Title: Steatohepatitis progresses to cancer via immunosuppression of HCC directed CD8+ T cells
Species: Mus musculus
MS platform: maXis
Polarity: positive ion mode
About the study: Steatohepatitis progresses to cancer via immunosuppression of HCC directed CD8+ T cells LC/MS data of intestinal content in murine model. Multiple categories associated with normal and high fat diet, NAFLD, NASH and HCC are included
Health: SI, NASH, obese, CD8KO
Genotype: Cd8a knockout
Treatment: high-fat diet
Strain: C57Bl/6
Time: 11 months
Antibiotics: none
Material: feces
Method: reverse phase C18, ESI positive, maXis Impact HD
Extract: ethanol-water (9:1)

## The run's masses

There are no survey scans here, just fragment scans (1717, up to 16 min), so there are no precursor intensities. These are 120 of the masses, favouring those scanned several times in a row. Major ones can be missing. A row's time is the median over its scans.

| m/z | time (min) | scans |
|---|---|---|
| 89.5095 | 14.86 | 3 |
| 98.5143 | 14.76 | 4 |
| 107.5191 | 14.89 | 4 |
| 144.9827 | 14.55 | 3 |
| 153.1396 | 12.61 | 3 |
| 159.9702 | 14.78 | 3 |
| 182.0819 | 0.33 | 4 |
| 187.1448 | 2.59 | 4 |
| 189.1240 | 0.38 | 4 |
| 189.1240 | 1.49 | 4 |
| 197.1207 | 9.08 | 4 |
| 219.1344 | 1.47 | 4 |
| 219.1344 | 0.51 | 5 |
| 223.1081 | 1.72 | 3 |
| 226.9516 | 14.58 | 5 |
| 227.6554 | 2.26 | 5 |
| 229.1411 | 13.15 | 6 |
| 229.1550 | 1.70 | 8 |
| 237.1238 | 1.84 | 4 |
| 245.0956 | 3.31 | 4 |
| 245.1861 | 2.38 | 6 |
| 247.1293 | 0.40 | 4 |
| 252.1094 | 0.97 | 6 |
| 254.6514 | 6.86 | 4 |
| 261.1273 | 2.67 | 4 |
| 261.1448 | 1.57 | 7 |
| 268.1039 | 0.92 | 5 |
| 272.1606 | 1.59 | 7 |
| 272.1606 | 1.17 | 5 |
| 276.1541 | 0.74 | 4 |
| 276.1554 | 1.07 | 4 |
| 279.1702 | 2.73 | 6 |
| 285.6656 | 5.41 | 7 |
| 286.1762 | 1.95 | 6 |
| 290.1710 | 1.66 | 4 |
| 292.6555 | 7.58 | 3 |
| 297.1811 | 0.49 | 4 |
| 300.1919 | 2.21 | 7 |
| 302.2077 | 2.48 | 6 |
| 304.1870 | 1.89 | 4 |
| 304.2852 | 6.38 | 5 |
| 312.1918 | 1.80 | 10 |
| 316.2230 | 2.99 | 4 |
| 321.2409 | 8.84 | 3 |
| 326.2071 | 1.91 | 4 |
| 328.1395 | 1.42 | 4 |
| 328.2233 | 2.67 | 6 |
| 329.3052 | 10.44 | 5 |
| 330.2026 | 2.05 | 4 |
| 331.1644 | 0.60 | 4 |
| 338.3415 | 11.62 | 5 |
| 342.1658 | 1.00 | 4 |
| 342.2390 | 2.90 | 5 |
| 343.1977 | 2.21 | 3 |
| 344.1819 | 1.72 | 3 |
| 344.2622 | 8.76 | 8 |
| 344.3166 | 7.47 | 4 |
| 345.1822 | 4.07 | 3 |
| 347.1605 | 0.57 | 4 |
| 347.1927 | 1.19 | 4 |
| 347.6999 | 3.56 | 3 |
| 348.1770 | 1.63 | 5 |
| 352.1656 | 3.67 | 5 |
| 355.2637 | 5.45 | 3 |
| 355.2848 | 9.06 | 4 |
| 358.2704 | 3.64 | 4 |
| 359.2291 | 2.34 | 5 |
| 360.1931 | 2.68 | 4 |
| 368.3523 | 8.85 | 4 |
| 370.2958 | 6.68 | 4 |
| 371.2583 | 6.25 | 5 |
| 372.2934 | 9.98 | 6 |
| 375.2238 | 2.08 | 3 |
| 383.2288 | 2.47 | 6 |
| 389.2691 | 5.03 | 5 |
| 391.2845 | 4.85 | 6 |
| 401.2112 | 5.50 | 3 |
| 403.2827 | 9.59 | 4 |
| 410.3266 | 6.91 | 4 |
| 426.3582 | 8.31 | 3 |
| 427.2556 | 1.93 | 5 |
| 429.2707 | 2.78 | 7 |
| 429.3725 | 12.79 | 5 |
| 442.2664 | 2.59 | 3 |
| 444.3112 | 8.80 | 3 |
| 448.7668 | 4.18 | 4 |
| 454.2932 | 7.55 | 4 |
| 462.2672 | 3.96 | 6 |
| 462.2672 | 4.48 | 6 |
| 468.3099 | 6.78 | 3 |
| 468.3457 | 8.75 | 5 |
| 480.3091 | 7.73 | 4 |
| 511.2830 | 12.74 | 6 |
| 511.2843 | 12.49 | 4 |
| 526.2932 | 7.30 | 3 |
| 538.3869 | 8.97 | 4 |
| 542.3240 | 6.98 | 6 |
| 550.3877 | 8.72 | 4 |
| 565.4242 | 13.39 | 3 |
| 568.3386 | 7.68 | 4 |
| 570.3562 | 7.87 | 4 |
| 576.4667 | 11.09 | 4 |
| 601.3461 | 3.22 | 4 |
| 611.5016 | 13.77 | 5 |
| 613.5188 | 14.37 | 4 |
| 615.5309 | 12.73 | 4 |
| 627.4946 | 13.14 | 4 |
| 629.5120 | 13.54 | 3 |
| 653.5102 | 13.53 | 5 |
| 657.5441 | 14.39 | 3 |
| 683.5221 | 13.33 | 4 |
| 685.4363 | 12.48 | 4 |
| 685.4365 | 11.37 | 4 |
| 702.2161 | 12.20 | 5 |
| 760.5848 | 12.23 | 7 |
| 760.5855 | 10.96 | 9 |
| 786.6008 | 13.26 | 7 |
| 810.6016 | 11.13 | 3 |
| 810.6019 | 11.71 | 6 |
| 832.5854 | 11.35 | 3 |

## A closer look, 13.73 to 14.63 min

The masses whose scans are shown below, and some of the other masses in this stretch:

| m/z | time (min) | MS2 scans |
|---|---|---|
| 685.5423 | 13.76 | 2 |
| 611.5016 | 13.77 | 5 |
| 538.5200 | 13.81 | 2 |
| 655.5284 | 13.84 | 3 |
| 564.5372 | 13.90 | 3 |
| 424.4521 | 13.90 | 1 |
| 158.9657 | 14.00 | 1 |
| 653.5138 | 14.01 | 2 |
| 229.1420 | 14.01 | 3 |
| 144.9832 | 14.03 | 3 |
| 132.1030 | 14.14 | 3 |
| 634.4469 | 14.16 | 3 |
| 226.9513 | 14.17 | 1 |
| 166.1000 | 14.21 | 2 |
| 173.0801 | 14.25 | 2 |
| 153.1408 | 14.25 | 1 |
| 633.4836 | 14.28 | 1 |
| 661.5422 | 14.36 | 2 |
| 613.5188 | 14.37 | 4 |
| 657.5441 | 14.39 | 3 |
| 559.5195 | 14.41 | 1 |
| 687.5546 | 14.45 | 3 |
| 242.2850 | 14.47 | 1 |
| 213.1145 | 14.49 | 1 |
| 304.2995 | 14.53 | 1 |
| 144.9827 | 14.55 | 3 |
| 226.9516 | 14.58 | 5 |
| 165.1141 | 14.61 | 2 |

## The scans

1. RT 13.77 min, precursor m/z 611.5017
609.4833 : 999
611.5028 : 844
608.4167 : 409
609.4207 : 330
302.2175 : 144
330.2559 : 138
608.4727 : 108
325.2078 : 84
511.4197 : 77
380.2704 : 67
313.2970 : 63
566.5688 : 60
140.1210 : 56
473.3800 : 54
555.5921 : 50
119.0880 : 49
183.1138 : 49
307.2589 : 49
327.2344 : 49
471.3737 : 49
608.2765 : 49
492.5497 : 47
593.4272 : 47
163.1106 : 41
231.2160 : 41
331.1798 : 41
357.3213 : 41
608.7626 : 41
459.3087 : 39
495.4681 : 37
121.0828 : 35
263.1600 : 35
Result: Ion formula probably C40H67O4+. A better scan would help confirm this.

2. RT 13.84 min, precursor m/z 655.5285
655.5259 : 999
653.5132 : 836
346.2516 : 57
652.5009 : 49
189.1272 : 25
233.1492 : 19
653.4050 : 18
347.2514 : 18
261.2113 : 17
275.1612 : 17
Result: Likely inorganic or metal-containing ion. A better scan would help confirm this.

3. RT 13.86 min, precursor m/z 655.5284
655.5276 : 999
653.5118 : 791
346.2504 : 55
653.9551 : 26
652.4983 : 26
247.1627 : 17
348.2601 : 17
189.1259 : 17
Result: Likely inorganic or metal-containing ion. A better scan would help confirm this.

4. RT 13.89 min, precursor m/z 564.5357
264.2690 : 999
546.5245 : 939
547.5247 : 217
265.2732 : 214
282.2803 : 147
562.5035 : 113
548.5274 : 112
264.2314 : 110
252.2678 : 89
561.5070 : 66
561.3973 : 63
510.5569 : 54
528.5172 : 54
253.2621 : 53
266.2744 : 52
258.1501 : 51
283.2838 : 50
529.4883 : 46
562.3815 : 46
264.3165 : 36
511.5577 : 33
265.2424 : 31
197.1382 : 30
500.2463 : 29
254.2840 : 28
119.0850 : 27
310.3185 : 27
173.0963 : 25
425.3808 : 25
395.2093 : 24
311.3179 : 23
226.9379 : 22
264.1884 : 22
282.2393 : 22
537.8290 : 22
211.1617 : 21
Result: [M+H]+ of Cer 18:1;O2/18:1, C36H69NO3 (rule-based lipid annotation). Double-bond positions are not determined.
Peak assignments: m/z 264.2690 C18H34N+ | m/z 282.2803 C18H36NO+ | m/z 528.5172 C36H66NO+ (loss of 2 H2O) | m/z 546.5245 C36H68NO2+ (loss of H2O)

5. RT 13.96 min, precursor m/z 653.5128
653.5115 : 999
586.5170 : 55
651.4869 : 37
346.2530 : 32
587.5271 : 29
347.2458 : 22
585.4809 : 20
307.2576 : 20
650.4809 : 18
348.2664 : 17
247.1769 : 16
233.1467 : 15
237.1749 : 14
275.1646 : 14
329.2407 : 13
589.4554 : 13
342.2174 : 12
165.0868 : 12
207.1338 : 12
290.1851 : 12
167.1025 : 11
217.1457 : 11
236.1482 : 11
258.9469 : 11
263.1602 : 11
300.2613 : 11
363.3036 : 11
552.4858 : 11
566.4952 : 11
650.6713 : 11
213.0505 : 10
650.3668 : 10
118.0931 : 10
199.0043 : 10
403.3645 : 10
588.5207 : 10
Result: Ion formula probably C40H70NaO5+. Another ion of the same compound would help confirm this.

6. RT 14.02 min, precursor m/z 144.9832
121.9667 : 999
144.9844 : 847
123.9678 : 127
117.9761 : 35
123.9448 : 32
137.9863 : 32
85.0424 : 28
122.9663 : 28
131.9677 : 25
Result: Likely inorganic or metal-containing ion.

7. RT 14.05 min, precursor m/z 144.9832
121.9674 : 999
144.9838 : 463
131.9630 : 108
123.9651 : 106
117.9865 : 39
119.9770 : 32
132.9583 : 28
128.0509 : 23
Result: Likely inorganic or metal-containing ion.

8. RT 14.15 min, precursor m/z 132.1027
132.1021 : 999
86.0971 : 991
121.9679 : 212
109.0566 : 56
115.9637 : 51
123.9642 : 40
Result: Likely formula C6H13NO2 ([M+H]+, ion C6H14NO2+). A better scan would help confirm this.
Ranked candidates for C6H13NO2 [M+H]+: Isoleucine, CCC(C)C(N)C(=O)O (22%) | Leucine, CC(C)CC(N)C(=O)O (4%) | none of these (74%)
Peak assignments: m/z 86.0971 C5H12N+ (loss of CH2O2) | m/z 132.1021 C6H14NO2+ precursor

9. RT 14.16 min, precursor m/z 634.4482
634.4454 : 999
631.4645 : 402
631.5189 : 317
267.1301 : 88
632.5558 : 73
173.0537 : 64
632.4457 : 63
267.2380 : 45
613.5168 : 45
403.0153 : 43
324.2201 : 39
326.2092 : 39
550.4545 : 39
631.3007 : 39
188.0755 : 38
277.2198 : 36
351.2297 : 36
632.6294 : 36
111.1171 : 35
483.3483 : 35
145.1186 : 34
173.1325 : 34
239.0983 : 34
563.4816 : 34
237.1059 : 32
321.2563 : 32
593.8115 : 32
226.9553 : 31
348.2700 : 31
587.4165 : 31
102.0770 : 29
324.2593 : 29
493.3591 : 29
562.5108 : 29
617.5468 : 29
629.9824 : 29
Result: Small ions: 173.1325 C13H17+, 111.1171 C8H15+.

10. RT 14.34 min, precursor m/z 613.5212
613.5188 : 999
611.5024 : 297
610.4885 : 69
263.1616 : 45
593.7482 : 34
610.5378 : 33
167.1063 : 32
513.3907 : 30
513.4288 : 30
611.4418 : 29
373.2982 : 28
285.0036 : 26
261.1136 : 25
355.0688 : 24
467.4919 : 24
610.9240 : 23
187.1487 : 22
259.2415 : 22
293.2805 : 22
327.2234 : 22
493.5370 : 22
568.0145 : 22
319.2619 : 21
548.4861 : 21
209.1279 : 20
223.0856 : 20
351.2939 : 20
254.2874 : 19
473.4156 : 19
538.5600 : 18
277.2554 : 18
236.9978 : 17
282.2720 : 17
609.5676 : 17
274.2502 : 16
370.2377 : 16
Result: Ion formula probably C40H69O4+. A better scan would help confirm this.

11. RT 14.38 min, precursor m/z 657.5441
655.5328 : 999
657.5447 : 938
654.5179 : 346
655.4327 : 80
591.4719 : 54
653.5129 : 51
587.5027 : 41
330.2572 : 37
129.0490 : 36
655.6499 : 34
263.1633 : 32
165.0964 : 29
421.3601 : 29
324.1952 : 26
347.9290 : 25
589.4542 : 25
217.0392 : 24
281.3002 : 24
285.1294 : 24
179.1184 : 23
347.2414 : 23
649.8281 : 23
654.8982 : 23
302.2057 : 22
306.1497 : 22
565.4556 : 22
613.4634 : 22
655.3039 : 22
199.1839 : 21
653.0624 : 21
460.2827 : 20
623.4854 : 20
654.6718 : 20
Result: Likely inorganic or metal-containing ion.

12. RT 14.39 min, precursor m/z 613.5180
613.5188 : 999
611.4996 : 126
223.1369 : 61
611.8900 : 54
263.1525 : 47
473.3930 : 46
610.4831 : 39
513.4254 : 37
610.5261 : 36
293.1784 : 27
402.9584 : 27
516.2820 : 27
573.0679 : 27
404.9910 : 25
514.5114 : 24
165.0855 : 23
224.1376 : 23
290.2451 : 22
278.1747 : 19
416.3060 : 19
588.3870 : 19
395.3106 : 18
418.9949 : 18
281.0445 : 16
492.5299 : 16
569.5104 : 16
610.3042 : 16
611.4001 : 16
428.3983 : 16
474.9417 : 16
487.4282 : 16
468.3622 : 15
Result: Ion formula probably C40H69O4+. A better scan would help confirm this.

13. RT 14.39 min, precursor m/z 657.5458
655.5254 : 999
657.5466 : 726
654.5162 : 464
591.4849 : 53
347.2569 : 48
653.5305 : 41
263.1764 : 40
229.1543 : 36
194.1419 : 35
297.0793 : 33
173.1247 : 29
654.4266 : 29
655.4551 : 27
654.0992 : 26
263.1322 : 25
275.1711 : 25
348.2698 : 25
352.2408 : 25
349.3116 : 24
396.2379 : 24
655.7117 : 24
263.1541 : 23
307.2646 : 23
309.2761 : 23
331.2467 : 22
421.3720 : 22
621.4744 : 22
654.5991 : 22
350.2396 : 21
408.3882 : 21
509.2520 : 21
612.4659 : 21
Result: Likely inorganic or metal-containing ion.

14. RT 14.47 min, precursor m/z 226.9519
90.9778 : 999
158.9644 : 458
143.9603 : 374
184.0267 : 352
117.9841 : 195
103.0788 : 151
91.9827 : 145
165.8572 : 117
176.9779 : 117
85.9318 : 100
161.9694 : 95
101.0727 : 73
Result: Likely salt cluster ion.

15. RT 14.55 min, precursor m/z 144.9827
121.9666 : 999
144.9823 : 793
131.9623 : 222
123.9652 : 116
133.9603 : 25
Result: Likely inorganic or metal-containing ion.

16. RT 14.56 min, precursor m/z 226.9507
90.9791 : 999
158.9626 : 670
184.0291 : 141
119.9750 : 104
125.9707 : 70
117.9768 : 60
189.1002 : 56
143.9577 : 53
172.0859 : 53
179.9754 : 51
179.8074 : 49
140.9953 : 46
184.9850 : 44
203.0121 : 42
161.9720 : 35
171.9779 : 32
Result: Likely salt cluster ion.

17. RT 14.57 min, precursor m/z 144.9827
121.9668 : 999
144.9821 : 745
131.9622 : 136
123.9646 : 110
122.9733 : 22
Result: Likely inorganic or metal-containing ion.

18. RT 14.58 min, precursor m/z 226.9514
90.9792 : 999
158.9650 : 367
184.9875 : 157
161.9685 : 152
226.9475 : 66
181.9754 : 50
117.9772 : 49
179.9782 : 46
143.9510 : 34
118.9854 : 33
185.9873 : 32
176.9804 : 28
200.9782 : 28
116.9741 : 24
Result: Likely salt cluster ion.

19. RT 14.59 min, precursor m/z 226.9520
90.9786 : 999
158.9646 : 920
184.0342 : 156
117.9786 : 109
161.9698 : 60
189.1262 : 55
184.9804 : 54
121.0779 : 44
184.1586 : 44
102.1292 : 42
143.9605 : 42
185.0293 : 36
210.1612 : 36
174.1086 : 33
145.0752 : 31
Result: Likely salt cluster ion.

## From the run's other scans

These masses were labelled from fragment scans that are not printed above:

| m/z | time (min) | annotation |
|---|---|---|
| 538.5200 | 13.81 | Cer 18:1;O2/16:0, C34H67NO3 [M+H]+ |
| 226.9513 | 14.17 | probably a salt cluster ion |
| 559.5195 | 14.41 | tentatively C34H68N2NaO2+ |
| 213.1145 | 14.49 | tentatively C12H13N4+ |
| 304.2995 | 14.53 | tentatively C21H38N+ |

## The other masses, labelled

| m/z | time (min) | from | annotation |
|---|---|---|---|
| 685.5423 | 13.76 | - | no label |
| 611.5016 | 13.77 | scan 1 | tentatively C40H67O4+ |
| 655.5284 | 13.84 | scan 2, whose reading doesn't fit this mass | no label |
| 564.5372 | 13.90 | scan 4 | Cer 18:1;O2/18:1, C36H69NO3 [M+H]+ |
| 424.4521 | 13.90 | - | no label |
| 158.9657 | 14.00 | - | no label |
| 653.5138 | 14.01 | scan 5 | tentatively C40H70NaO5+ |
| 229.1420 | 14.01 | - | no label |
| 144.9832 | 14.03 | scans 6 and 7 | probably an inorganic or metal-containing ion |
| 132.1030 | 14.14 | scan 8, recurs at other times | probably C6H13NO2 [M+H]+ (perhaps background, or a peak's tail) |
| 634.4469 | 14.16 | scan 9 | no label |
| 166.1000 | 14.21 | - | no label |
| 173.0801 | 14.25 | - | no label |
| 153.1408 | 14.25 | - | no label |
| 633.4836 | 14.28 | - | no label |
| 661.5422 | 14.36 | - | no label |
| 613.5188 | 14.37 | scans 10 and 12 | tentatively C40H69O4+ |
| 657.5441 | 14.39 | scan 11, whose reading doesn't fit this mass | no label |
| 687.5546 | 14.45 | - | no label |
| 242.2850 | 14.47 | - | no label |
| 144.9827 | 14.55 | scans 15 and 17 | probably an inorganic or metal-containing ion |
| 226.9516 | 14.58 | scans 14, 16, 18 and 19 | probably a salt cluster ion |
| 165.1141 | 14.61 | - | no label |